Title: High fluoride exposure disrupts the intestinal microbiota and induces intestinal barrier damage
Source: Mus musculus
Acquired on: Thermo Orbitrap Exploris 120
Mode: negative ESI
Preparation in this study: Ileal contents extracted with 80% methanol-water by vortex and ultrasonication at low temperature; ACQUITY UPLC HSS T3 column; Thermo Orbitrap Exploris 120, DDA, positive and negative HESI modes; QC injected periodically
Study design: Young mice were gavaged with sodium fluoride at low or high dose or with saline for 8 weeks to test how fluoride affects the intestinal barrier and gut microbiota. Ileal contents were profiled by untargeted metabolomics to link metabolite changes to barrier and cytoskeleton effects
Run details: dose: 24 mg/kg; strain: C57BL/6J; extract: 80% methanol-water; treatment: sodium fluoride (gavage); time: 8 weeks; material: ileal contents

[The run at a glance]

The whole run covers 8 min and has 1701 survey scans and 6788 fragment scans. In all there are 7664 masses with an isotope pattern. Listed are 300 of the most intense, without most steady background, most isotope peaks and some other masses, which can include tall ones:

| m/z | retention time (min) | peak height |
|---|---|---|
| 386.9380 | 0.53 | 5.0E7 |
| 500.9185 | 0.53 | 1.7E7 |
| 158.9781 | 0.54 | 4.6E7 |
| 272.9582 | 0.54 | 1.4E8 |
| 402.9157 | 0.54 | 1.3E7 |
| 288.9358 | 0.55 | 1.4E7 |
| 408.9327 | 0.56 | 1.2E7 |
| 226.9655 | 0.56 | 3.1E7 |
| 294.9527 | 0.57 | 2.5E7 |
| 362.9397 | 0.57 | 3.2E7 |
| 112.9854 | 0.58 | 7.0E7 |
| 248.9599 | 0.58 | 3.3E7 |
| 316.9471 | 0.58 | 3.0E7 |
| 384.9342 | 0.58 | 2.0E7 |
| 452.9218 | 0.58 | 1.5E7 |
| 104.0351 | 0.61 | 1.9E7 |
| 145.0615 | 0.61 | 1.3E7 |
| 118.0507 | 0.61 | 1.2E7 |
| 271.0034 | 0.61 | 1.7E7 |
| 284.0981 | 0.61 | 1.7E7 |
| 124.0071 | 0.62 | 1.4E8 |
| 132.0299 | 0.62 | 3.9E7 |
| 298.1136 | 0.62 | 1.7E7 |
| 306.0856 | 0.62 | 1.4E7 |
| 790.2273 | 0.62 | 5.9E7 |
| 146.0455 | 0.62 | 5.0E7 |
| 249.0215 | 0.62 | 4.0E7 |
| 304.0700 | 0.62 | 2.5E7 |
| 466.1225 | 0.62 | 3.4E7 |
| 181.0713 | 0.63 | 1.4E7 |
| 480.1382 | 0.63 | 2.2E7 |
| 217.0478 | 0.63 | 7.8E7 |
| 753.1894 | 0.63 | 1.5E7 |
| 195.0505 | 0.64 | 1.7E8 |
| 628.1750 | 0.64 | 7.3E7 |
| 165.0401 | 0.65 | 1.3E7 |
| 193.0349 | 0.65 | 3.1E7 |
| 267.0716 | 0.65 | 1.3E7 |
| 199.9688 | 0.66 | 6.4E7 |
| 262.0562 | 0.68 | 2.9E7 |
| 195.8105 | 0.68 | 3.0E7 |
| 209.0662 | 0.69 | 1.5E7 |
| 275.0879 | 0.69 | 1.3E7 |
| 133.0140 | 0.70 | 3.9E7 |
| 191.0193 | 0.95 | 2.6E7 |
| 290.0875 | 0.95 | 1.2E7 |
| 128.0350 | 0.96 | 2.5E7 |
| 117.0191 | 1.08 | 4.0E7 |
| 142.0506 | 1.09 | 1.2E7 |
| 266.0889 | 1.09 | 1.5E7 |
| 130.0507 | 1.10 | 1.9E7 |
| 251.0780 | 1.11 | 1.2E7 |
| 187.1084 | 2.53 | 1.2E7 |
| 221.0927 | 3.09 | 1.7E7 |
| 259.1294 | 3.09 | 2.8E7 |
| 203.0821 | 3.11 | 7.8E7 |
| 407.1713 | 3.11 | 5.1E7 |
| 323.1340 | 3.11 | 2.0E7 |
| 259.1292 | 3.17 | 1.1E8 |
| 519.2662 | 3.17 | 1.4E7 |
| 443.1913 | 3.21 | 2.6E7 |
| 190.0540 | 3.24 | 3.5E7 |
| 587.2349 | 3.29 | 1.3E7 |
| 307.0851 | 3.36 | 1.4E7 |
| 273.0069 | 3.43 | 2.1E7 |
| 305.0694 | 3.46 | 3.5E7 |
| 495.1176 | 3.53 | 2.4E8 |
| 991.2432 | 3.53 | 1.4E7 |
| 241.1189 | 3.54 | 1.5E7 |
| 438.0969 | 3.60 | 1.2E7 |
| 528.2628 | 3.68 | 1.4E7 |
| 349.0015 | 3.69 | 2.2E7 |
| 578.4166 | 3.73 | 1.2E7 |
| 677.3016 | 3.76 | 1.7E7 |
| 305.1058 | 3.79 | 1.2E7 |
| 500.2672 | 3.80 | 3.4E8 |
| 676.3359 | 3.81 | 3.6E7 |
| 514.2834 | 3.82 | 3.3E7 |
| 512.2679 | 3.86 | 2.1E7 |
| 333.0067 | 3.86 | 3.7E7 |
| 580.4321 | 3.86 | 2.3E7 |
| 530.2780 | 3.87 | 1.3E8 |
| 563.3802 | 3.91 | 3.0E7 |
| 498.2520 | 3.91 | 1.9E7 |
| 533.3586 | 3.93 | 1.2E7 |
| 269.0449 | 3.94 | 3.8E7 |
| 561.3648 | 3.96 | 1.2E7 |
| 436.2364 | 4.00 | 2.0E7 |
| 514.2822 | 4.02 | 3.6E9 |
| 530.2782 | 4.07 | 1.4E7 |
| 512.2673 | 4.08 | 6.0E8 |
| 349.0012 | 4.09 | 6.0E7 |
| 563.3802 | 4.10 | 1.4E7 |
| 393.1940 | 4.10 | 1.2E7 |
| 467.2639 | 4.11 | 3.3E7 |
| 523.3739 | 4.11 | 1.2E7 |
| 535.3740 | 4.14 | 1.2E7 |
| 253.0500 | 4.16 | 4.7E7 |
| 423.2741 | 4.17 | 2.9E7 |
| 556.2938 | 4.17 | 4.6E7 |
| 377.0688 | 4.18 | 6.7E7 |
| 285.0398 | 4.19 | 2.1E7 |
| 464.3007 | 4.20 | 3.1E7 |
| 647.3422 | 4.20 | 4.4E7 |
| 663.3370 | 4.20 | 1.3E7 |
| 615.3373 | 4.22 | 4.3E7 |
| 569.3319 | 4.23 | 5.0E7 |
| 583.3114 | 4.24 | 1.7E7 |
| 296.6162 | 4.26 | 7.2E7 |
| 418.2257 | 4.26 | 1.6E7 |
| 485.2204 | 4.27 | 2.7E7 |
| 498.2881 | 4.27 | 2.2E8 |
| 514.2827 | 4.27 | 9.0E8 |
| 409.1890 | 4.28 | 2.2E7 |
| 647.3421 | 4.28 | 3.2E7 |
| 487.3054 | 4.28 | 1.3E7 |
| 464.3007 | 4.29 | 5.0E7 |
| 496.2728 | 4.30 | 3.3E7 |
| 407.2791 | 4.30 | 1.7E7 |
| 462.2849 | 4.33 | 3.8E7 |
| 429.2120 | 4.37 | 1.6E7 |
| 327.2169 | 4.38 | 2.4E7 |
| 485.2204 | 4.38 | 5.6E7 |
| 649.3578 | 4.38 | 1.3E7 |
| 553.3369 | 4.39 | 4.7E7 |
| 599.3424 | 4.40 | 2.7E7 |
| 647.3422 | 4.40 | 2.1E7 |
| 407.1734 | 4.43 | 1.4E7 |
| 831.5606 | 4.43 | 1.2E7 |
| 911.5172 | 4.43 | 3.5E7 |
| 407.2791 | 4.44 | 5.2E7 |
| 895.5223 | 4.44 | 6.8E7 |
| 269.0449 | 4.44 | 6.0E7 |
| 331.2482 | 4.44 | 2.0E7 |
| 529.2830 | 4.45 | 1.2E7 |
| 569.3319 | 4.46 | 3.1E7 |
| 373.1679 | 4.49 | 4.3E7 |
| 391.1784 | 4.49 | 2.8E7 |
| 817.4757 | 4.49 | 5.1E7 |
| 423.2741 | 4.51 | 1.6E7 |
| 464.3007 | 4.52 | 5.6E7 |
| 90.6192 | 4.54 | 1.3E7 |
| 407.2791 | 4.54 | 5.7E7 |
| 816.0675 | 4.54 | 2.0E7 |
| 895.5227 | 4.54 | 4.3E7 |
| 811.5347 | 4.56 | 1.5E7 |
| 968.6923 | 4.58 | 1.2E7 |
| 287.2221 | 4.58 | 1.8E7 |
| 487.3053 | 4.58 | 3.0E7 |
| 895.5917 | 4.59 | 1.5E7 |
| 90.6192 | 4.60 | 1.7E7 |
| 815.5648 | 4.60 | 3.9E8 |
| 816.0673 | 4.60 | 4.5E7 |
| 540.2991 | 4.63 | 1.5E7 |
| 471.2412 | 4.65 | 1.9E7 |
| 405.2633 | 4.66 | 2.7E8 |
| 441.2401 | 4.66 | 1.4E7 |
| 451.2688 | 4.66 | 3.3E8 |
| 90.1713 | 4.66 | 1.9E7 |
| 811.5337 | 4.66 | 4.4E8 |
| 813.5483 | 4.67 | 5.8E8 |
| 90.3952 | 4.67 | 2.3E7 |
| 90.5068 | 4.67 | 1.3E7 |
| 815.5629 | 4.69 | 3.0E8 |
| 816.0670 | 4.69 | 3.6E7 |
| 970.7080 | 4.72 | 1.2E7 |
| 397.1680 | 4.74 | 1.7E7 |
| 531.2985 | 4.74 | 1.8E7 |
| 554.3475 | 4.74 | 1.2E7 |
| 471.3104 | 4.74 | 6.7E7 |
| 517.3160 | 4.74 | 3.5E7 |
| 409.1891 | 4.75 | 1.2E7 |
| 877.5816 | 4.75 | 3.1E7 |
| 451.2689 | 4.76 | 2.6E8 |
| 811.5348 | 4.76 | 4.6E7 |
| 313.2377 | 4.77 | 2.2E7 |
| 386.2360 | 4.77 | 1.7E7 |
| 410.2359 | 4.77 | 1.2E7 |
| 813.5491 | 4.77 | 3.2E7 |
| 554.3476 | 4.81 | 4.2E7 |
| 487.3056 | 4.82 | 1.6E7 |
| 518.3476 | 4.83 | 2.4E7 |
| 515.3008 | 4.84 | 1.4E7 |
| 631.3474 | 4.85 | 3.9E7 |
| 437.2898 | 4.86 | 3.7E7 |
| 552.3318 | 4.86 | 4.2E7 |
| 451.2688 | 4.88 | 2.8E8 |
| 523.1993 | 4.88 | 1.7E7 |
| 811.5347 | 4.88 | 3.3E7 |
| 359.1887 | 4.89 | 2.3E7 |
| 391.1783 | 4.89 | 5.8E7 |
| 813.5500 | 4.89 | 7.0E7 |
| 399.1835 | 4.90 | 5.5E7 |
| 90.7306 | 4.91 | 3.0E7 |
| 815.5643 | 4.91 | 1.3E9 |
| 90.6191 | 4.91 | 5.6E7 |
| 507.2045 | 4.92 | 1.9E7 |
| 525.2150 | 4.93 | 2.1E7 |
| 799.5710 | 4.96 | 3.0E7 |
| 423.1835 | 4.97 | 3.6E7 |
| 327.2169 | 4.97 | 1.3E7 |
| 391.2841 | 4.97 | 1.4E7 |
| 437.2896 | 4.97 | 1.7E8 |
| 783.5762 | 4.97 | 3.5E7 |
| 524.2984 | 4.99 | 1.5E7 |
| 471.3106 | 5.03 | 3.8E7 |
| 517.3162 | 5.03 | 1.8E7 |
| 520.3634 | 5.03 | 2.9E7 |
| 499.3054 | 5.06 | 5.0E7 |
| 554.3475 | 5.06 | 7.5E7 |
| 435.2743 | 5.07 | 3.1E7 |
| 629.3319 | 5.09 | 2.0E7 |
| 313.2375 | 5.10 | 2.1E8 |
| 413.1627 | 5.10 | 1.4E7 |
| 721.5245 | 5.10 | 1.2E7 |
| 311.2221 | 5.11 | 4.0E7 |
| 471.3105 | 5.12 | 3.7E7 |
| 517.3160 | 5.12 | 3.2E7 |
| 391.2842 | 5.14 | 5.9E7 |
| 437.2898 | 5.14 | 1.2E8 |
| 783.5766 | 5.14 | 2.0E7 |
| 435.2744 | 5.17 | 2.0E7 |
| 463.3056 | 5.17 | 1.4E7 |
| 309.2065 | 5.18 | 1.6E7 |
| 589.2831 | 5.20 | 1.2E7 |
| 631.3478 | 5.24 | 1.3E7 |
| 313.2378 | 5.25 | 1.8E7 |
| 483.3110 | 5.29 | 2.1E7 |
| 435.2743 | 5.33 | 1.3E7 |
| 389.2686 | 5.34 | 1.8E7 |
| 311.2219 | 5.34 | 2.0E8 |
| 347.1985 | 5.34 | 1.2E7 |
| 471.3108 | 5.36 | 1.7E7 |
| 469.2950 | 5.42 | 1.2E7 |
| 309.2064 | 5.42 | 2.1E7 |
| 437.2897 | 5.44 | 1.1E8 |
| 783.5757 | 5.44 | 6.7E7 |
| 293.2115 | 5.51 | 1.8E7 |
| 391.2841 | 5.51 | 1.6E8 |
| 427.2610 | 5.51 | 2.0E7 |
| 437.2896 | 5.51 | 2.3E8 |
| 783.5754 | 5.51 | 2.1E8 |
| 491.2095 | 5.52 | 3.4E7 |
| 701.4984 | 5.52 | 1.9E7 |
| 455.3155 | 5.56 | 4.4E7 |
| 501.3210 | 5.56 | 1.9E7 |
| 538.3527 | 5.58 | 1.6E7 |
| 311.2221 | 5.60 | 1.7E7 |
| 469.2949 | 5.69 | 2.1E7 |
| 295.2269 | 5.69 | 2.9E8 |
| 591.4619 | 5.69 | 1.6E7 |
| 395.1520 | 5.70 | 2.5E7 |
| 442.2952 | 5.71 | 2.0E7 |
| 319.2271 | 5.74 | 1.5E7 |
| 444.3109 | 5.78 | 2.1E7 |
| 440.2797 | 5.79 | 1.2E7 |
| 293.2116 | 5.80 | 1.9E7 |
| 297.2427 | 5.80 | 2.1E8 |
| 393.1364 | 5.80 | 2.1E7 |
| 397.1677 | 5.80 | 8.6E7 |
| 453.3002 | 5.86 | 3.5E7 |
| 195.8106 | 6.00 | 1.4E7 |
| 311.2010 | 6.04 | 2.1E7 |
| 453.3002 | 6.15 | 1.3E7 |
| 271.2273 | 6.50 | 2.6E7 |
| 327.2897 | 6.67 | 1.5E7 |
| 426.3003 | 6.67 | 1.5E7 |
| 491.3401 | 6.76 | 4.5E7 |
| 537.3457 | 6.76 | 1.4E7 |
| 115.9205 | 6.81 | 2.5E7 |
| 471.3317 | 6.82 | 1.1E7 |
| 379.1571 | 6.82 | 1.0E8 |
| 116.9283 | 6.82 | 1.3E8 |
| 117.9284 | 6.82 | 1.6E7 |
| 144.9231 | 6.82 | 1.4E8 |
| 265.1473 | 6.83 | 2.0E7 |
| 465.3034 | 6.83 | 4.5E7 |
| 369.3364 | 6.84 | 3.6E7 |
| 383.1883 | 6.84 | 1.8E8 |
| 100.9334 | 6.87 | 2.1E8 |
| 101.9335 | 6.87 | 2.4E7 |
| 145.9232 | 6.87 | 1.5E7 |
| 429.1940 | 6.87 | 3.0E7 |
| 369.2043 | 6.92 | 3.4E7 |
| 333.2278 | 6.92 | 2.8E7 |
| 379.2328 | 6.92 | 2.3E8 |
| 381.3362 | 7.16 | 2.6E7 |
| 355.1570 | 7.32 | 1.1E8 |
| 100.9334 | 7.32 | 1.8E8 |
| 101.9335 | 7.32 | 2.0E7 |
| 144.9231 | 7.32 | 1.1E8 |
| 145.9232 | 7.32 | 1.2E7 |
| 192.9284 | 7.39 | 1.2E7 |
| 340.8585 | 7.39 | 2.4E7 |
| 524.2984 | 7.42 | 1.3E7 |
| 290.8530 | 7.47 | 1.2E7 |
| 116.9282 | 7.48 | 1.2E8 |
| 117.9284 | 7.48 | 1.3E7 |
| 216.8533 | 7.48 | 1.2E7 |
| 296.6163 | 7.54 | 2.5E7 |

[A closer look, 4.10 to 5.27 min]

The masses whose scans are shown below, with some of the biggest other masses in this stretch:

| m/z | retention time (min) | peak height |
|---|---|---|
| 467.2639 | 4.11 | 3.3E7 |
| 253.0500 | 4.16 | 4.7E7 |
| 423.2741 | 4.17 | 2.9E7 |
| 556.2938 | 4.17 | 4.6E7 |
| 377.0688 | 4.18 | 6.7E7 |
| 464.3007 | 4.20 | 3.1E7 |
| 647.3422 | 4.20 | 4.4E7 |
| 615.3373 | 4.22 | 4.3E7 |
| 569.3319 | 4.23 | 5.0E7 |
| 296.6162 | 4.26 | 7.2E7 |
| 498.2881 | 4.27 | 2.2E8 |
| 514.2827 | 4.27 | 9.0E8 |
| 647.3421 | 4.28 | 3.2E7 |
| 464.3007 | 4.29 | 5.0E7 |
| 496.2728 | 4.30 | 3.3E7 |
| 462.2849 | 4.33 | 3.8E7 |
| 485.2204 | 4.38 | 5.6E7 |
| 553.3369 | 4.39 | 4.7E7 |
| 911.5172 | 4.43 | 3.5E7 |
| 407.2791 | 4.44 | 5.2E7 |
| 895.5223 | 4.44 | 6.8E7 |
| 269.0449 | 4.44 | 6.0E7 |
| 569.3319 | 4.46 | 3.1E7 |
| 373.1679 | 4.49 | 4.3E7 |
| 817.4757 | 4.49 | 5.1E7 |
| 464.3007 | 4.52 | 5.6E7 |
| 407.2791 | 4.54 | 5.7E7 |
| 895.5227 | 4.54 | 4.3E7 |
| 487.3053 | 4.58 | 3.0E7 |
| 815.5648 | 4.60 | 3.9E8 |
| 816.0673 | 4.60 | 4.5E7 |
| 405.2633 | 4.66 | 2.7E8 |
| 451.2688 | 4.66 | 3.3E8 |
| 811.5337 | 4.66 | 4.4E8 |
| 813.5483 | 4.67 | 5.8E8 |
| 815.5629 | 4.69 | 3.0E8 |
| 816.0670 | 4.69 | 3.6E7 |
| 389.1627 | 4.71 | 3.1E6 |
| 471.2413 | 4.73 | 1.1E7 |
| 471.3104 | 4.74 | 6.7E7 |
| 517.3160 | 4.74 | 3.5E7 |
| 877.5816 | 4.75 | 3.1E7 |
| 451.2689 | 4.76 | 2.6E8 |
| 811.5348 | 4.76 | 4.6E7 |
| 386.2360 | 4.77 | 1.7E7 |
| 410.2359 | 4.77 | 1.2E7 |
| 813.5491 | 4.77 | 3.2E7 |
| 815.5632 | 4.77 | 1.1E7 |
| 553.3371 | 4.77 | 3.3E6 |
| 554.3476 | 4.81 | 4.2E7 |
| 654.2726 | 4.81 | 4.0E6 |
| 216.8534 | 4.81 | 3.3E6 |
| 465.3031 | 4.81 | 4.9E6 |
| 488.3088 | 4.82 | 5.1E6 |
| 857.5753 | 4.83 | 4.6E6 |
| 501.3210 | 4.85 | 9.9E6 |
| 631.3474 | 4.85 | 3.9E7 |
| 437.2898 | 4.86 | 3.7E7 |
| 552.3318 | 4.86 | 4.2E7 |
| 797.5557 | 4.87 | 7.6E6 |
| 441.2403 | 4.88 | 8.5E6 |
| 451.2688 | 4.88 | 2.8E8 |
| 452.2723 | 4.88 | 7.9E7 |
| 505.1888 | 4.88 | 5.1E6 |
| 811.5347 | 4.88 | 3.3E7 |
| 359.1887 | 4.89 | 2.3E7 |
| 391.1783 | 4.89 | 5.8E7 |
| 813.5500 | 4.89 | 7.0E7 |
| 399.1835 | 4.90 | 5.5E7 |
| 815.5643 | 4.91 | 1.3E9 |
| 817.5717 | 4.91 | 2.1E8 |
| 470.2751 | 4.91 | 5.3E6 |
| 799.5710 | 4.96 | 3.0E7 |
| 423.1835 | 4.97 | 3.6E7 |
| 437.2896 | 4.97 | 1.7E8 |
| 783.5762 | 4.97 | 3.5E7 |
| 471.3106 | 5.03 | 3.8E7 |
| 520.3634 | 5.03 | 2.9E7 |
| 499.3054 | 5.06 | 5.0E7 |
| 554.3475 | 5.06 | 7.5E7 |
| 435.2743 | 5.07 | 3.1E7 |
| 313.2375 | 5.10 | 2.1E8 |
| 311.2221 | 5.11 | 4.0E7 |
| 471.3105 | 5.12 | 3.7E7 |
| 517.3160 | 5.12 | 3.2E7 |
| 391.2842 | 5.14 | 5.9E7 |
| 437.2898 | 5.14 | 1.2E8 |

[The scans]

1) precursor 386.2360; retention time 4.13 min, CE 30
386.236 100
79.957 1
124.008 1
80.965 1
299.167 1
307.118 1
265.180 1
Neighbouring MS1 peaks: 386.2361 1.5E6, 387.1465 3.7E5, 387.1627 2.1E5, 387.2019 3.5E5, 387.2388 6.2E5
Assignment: A weak lead: FA 18:2 amide of taurine, C20H37NO4S, [M-H]-.
Peaks:
386.236 precursor
265.180 C16H25O3-
124.008 C2H6NO3S-
80.965 HO3S-

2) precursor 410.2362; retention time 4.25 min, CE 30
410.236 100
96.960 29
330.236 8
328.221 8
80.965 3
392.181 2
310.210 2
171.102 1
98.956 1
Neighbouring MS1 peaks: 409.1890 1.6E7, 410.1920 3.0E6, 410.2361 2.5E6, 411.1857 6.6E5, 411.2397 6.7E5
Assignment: Ranked ion formulas (unconfirmed): C22H36NO4S-, score 0.43. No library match. The spectrum may be mixed.

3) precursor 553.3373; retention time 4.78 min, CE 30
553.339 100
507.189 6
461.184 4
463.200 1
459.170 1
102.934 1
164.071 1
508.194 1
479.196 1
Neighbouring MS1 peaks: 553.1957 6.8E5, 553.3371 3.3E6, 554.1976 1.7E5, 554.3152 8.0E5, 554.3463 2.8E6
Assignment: Best ion formula, uncertain: C33H46NO6-. The selected precursor is its M+1 isotope peak.

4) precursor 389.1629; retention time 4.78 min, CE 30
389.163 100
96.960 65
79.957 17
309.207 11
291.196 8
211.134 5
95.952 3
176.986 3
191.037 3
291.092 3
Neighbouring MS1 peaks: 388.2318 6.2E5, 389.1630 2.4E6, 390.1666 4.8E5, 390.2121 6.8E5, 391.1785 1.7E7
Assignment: Ion C18H29O7S-, likely [M-H]- of C18H30O7S; structure open.
Peaks:
389.163 precursor
309.207 C18H29O4- loss of SO3
291.196 C18H27O3- loss of H2O4S
211.134 C12H19O3-
191.037 C7H11O4S-
176.986 C5H5O5S-
96.960 HO4S-

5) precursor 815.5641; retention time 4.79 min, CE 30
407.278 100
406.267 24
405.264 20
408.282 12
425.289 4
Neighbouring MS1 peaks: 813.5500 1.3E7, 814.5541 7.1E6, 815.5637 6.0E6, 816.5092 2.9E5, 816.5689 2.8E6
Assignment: Best ion formula, uncertain: C48H79O10-.

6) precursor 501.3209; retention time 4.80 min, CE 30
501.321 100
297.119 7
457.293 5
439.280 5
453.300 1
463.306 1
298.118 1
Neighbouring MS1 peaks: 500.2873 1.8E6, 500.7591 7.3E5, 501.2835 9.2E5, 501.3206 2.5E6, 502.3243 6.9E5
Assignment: Ion formula C30H45O6-; adduct and structure open.

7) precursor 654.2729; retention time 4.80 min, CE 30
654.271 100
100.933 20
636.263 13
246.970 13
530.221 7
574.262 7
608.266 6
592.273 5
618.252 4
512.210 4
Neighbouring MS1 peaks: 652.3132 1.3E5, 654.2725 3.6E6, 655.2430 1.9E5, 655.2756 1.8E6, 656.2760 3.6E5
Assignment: Precursor loses H2O to 636.263, 2 H2O to 618.252. Formula: undetermined. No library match.

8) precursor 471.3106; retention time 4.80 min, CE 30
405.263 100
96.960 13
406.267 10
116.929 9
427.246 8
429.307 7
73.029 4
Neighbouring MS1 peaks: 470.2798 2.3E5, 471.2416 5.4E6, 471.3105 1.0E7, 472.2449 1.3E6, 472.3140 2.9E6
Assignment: Best ion formula, uncertain: C29H43O5-.
Peaks:
405.263 C24H37O5- loss of C5H6
73.029 C3H5O2-

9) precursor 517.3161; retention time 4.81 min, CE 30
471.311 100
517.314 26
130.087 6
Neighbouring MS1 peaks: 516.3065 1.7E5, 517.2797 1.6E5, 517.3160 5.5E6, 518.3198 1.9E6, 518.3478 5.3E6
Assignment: Best ion formula, uncertain: C30H45O7-.
Peaks:
517.314 precursor
471.311 C29H43O5- loss of CH2O2

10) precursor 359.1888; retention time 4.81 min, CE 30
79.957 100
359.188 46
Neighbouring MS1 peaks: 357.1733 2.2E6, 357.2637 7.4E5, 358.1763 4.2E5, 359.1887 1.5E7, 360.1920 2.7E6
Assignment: Best ion formula, uncertain: C18H31O5S-.
Candidates for C18H32O5S [M-H]-, with the chance of each:
12-sulfooctadeca-9,12-dienoic acid, CCCCCC=C(CC=CCCCCCCCC(=O)O)S(=O)(=O)O: 18%
2-sulfooctadeca-9,12-dienoic acid, CCCCCC=CCC=CCCCCCCC(C(=O)O)S(=O)(=O)O: 5%
other: 77%

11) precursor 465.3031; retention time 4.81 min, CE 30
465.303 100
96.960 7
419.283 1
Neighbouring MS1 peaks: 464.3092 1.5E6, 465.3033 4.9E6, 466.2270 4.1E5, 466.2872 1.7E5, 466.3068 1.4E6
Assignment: Likely cholesterol sulfate, CC(C)CCCC(C)C1CCC2C3CC=C4CC(OS(=O)(=O)O)CCC4(C)C3CCC12C or a close isomer (C27H46O4S, [M-H]-). Class: Steroids and steroid derivatives. A better scan would help confirm this.
Candidates for C27H46O4S [M-H]-, with the chance of each:
cholesterol sulfate, CC(C)CCCC(C)C1CCC2C3CC=C4CC(OS(=O)(=O)O)CCC4(C)C3CCC12C: 45%
CC(CCC(C)(C)C)C1CCC2C3CC=C4CC(OS(=O)(=O)O)CCC4(C)C3CCC12C: 10%
CC(C)CCCC(C)C1CC2C3CC=C4CC(OS(=O)(=O)O)CCC4(C)C3CCC2(C)C1: 3%
other: 42%
Peaks:
465.303 precursor
96.960 HO4S-

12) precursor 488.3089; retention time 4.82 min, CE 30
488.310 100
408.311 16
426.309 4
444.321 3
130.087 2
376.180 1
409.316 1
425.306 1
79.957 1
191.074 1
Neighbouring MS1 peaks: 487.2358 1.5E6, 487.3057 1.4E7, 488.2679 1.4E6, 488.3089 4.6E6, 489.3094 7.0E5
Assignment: Ion formula C29H43O6-; adduct and structure open. The selected precursor is its M+1 isotope peak.

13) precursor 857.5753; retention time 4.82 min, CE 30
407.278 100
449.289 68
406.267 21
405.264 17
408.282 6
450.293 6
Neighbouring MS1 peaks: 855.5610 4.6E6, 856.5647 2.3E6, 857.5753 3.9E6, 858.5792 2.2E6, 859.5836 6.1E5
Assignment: Best ion formula, uncertain: C50H81O11-. This ion alone may not settle the call.
Peaks:
449.289 C26H41O6-
406.267 C31H34-•
405.264 C24H37O5-

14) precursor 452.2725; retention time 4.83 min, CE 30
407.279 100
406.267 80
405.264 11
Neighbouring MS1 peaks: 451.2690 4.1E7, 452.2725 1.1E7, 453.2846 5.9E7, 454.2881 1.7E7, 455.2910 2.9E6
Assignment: Ion formula C25H39O7-; adduct and structure open. Class: Steroids and steroid derivatives. The selected precursor is its M+1 isotope peak.

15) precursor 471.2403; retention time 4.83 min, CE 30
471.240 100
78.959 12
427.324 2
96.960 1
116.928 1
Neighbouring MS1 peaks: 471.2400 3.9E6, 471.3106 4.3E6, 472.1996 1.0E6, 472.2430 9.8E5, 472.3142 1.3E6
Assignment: Ion formula C24H39O7S-; adduct and structure open. A better scan would help confirm this. The spectrum may be mixed.

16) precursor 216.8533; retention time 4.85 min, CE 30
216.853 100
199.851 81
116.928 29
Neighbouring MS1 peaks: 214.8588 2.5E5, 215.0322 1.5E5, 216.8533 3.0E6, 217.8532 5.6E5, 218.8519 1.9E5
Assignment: Reads as inorganic or metal-containing ion.

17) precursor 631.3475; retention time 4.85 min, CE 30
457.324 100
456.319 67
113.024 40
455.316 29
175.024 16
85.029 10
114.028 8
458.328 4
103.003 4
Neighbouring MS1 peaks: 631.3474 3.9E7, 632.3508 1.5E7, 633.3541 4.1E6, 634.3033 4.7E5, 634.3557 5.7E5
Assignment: Ion C35H51O10-, likely [M-H]- of C35H52O10; structure open. Some main peaks are unassigned, so the spectrum may be mixed.

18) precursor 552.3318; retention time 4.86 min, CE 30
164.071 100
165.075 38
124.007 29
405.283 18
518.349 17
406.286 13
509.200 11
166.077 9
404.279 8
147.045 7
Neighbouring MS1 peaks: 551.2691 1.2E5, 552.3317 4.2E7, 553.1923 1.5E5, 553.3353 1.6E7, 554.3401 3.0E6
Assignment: Best ion formula, uncertain: C33H46NO6-.

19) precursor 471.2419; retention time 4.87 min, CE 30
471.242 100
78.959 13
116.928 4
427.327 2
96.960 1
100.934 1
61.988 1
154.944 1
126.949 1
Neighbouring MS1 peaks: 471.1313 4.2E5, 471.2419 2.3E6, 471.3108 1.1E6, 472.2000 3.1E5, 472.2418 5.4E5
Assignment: Ion formula C24H39O7S-; adduct and structure open. A better scan would help confirm this.

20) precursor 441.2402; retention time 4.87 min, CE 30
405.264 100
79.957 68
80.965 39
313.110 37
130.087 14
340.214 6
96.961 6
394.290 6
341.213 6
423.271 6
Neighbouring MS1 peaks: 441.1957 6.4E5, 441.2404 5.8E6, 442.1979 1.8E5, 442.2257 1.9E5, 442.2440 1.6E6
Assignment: Best ion formula, uncertain: C24H38ClO5-. A better scan would help confirm this.

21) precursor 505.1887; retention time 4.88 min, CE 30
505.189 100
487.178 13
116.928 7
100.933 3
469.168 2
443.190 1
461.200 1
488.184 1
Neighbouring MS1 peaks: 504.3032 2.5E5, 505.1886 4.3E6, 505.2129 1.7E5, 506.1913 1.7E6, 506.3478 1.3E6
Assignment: Precursor loses H2O to 487.178, 2 H2O to 469.168. Formula: undetermined. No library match.

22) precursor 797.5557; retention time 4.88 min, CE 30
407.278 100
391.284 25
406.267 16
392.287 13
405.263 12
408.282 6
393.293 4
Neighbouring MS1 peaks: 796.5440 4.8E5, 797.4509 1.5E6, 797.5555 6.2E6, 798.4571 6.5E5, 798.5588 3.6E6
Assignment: Ion C48H77O9-, likely [M-H]- of C48H78O9; structure open.

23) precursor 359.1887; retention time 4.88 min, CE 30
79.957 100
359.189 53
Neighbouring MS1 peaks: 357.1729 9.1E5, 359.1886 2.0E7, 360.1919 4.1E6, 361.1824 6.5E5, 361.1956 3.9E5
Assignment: Best ion formula, uncertain: C18H31O5S-.
Candidates for C18H32O5S [M-H]-, with the chance of each:
12-sulfooctadeca-9,12-dienoic acid, CCCCCC=C(CC=CCCCCCCCC(=O)O)S(=O)(=O)O: 18%
2-sulfooctadeca-9,12-dienoic acid, CCCCCC=CCC=CCCCCCCC(C(=O)O)S(=O)(=O)O: 5%
other: 77%

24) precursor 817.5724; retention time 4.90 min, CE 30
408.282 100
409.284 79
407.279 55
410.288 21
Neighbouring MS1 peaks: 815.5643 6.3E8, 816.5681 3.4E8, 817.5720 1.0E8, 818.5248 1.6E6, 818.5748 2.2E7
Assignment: Ion formula C48H79O10-; adduct and structure open. The selected precursor is its M+2 isotope peak.

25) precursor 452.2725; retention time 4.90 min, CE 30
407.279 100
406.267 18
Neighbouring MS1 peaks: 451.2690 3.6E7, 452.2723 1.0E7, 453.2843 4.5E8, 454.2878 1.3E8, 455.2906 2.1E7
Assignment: Ion formula C25H39O7-; adduct and structure open. Class: Steroids and steroid derivatives. The selected precursor is its M+1 isotope peak.

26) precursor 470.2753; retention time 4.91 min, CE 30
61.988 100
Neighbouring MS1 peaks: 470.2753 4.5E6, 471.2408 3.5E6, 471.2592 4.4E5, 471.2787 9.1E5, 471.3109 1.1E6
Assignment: Best ion formula, uncertain: C24H40NO8-. A better scan would help confirm this.

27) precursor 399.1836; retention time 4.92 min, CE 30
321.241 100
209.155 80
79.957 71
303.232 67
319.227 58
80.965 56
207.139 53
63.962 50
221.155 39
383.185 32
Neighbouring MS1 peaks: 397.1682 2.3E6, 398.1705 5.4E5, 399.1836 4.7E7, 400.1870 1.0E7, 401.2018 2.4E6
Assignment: Ion formula C20H31O6S-; adduct and structure open. A better scan would help confirm this.
Peaks:
319.227 C20H31O3- loss of SO3
303.232 C20H31O2- loss of O4S
221.155 C14H21O2-
209.155 C13H21O2-
207.139 C13H19O2-
80.965 HO3S-

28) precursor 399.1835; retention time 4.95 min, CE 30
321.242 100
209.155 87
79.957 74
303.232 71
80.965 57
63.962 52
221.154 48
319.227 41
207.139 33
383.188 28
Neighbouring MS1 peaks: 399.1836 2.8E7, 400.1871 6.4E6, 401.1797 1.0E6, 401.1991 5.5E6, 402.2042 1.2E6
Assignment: Ion formula C20H31O6S-; adduct and structure open. A better scan would help confirm this.
Peaks:
319.227 C20H31O3- loss of SO3
303.232 C20H31O2- loss of O4S
221.154 C14H21O2-
209.155 C13H21O2-
207.139 C13H19O2-
80.965 HO3S-

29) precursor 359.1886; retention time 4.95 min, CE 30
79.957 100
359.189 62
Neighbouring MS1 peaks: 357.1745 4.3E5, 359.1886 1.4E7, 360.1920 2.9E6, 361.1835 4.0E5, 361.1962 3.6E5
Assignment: Best ion formula, uncertain: C18H31O5S-.
Candidates for C18H32O5S [M-H]-, with the chance of each:
12-sulfooctadeca-9,12-dienoic acid, CCCCCC=C(CC=CCCCCCCCC(=O)O)S(=O)(=O)O: 18%
2-sulfooctadeca-9,12-dienoic acid, CCCCCC=CCC=CCCCCCCC(C(=O)O)S(=O)(=O)O: 5%
other: 77%

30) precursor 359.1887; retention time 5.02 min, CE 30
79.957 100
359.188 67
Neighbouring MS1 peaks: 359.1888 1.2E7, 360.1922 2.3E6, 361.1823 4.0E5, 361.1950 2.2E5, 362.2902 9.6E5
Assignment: Best ion formula, uncertain: C18H31O5S-.
Candidates for C18H32O5S [M-H]-, with the chance of each:
12-sulfooctadeca-9,12-dienoic acid, CCCCCC=C(CC=CCCCCCCCC(=O)O)S(=O)(=O)O: 18%
2-sulfooctadeca-9,12-dienoic acid, CCCCCC=CCC=CCCCCCCC(C(=O)O)S(=O)(=O)O: 5%
other: 77%

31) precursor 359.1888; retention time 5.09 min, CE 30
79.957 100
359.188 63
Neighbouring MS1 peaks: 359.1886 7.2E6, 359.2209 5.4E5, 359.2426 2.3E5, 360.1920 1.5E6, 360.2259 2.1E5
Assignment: Ion C18H31O5S-, likely [M-H]- of C18H32O5S; structure open. Class: Fatty Acyls.
Candidates for C18H32O5S [M-H]-, with the chance of each:
12-sulfooctadeca-9,12-dienoic acid, CCCCCC=C(CC=CCCCCCCCC(=O)O)S(=O)(=O)O: 17%
CCCCCC=CC=CC(CCCCCCCC(=O)O)S(=O)(=O)O (in silico): 9%
2-sulfooctadeca-9,12-dienoic acid, CCCCCC=CCC=CCCCCCCC(C(=O)O)S(=O)(=O)O: 3%
CCCCCC=CC(C=CCCCCCCCC(=O)O)S(=O)(=O)O (in silico): 3%
other: 68%

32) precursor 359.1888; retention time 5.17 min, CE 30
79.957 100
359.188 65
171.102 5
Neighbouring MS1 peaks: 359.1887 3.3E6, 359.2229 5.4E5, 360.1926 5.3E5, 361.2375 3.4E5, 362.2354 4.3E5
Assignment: Ion C18H31O5S-, likely [M-H]- of C18H32O5S; structure open. Class: Fatty Acyls.
Candidates for C18H32O5S [M-H]-, with the chance of each:
12-sulfooctadeca-9,12-dienoic acid, CCCCCC=C(CC=CCCCCCCCC(=O)O)S(=O)(=O)O: 17%
CCCCCC=CC=CC(CCCCCCCC(=O)O)S(=O)(=O)O (in silico): 9%
2-sulfooctadeca-9,12-dienoic acid, CCCCCC=CCC=CCCCCCCC(C(=O)O)S(=O)(=O)O: 3%
CCCCCC=CC(C=CCCCCCCCC(=O)O)S(=O)(=O)O (in silico): 3%
other: 68%
Peaks:
359.188 precursor
171.102 C9H15O3-

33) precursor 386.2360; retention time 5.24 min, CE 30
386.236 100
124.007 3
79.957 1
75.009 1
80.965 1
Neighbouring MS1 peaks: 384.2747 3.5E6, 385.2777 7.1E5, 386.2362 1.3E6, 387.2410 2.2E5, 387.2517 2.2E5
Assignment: Likely the lipid FA 18:2 amide of taurine (C20H37NO4S, [M-H]-).
Peaks:
386.236 precursor
124.007 C2H6NO3S-
80.965 HO3S-
75.009 C2H3O3-

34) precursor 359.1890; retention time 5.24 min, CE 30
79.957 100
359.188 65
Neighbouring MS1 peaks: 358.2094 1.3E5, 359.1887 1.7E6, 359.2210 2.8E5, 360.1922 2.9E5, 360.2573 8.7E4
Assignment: Best ion formula, uncertain: C18H31O5S-.
Candidates for C18H32O5S [M-H]-, with the chance of each:
12-sulfooctadeca-9,12-dienoic acid, CCCCCC=C(CC=CCCCCCCCC(=O)O)S(=O)(=O)O: 18%
2-sulfooctadeca-9,12-dienoic acid, CCCCCC=CCC=CCCCCCCC(C(=O)O)S(=O)(=O)O: 5%
other: 77%

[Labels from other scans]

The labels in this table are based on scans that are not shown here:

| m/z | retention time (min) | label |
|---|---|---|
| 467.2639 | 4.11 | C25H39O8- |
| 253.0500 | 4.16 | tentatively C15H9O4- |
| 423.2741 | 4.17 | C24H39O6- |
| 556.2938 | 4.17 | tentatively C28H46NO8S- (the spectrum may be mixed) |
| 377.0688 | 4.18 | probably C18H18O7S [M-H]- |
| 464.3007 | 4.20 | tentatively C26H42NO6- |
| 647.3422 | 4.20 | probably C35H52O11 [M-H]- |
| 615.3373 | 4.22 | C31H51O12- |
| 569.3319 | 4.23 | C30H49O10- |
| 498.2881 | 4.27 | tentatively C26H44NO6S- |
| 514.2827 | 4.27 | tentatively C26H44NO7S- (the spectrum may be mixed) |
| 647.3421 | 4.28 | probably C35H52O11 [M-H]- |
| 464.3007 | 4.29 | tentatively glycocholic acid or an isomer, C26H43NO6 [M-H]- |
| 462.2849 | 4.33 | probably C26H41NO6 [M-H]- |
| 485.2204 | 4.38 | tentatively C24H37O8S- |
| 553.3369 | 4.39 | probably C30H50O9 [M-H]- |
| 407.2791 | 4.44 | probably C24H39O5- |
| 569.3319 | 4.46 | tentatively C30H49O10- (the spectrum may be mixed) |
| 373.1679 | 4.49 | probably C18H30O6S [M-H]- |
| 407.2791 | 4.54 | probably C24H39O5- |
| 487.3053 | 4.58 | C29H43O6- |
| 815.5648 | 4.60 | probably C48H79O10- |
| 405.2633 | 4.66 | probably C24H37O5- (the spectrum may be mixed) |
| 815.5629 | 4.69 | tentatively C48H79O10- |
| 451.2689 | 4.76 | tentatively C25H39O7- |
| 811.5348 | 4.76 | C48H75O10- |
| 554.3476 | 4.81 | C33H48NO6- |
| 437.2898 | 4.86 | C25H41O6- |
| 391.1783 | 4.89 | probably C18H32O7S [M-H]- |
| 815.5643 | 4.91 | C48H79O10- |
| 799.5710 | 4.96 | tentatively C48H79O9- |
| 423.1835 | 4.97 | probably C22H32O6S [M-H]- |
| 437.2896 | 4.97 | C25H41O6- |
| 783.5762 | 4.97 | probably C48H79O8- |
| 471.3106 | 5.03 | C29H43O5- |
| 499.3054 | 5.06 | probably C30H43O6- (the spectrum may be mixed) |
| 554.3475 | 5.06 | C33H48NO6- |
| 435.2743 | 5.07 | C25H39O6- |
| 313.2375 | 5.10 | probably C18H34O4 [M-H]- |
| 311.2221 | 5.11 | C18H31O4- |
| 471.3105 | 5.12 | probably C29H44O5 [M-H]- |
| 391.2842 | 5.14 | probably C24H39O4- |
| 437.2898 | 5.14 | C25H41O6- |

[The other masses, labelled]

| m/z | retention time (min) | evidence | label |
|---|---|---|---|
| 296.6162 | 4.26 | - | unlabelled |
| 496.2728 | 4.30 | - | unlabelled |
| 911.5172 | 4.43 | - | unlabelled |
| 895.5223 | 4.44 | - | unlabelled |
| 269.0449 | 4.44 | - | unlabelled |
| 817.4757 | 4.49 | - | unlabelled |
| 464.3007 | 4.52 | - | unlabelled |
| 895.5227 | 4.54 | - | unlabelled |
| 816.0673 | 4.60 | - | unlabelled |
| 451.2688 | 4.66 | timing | probably [M+HCOO]- of the molecule that gives 405.2633 (C24H38O5) |
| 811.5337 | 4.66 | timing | probably [2M-H]- of the molecule that gives 405.2633 (C24H38O5) |
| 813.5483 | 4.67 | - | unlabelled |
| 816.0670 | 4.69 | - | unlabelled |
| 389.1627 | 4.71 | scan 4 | probably C18H30O7S [M-H]- |
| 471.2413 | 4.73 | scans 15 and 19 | probably C24H39O7S- (the spectrum may be mixed) |
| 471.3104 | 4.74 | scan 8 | tentatively C29H43O5- |
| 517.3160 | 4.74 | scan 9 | tentatively C30H45O7- |
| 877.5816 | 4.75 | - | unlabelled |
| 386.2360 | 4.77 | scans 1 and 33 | likely FA 18:2 amide of taurine, C20H37NO4S [M-H]- |
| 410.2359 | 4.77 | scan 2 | unlabelled |
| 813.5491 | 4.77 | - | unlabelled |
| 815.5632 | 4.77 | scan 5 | tentatively C48H79O10- |
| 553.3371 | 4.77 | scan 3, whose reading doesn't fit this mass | unlabelled |
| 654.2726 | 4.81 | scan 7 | unlabelled |
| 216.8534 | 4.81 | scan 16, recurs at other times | probably an inorganic or metal-containing ion (perhaps background, or a peak's tail) |
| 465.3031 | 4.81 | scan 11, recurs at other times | likely cholesterol sulfate or an isomer, C27H46O4S [M-H]- (perhaps background, or a peak's tail) |
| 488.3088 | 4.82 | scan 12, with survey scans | probably an isotope peak of 487.3056 |
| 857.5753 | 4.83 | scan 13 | tentatively C50H81O11- |
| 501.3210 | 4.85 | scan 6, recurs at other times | probably C30H45O6- (perhaps background, or a peak's tail) |
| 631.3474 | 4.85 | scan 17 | probably C35H52O10 [M-H]- (the spectrum may be mixed) |
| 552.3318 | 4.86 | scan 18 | tentatively C33H46NO6- |
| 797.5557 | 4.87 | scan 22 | probably C48H78O9 [M-H]- |
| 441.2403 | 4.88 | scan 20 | tentatively C24H38ClO5-, which with 451.2688 and 811.5347 fits [M+Cl]- of C24H38O5 |
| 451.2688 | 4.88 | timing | probably [M+HCOO]- of the molecule that gives 441.2403 (tentatively C24H38O5) |
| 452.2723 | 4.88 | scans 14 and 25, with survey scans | probably an isotope peak of 451.2688 |
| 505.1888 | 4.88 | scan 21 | unlabelled |
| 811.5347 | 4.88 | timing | probably [2M-H]- of the molecule that gives 441.2403 (tentatively C24H38O5) |
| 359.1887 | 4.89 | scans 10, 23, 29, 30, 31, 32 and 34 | probably C18H32O5S [M-H]- |
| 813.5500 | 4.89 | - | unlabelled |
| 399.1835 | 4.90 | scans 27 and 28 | probably C20H31O6S- |
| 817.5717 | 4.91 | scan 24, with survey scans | probably an isotope peak of 815.5643 |
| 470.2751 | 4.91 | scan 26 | tentatively C24H40NO8- |
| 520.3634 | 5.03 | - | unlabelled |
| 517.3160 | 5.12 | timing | probably [M+HCOO]- of the molecule that gives 471.3105 (C29H44O5) |

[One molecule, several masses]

- At 4.66 min, 3 masses probably come from one molecule, C24H38O5: 405.2633 [M-H]-, 451.2688 [M+HCOO]- and 811.5337 [2M-H]-.
- At 4.88 min, 3 masses probably come from one molecule, C24H38O5: 441.2403 [M+Cl]-, 451.2688 [M+HCOO]- and 811.5347 [2M-H]-.
- At 5.12 min, 2 masses probably come from one molecule, C29H44O5: 471.3105 [M-H]- and 517.3160 [M+HCOO]-.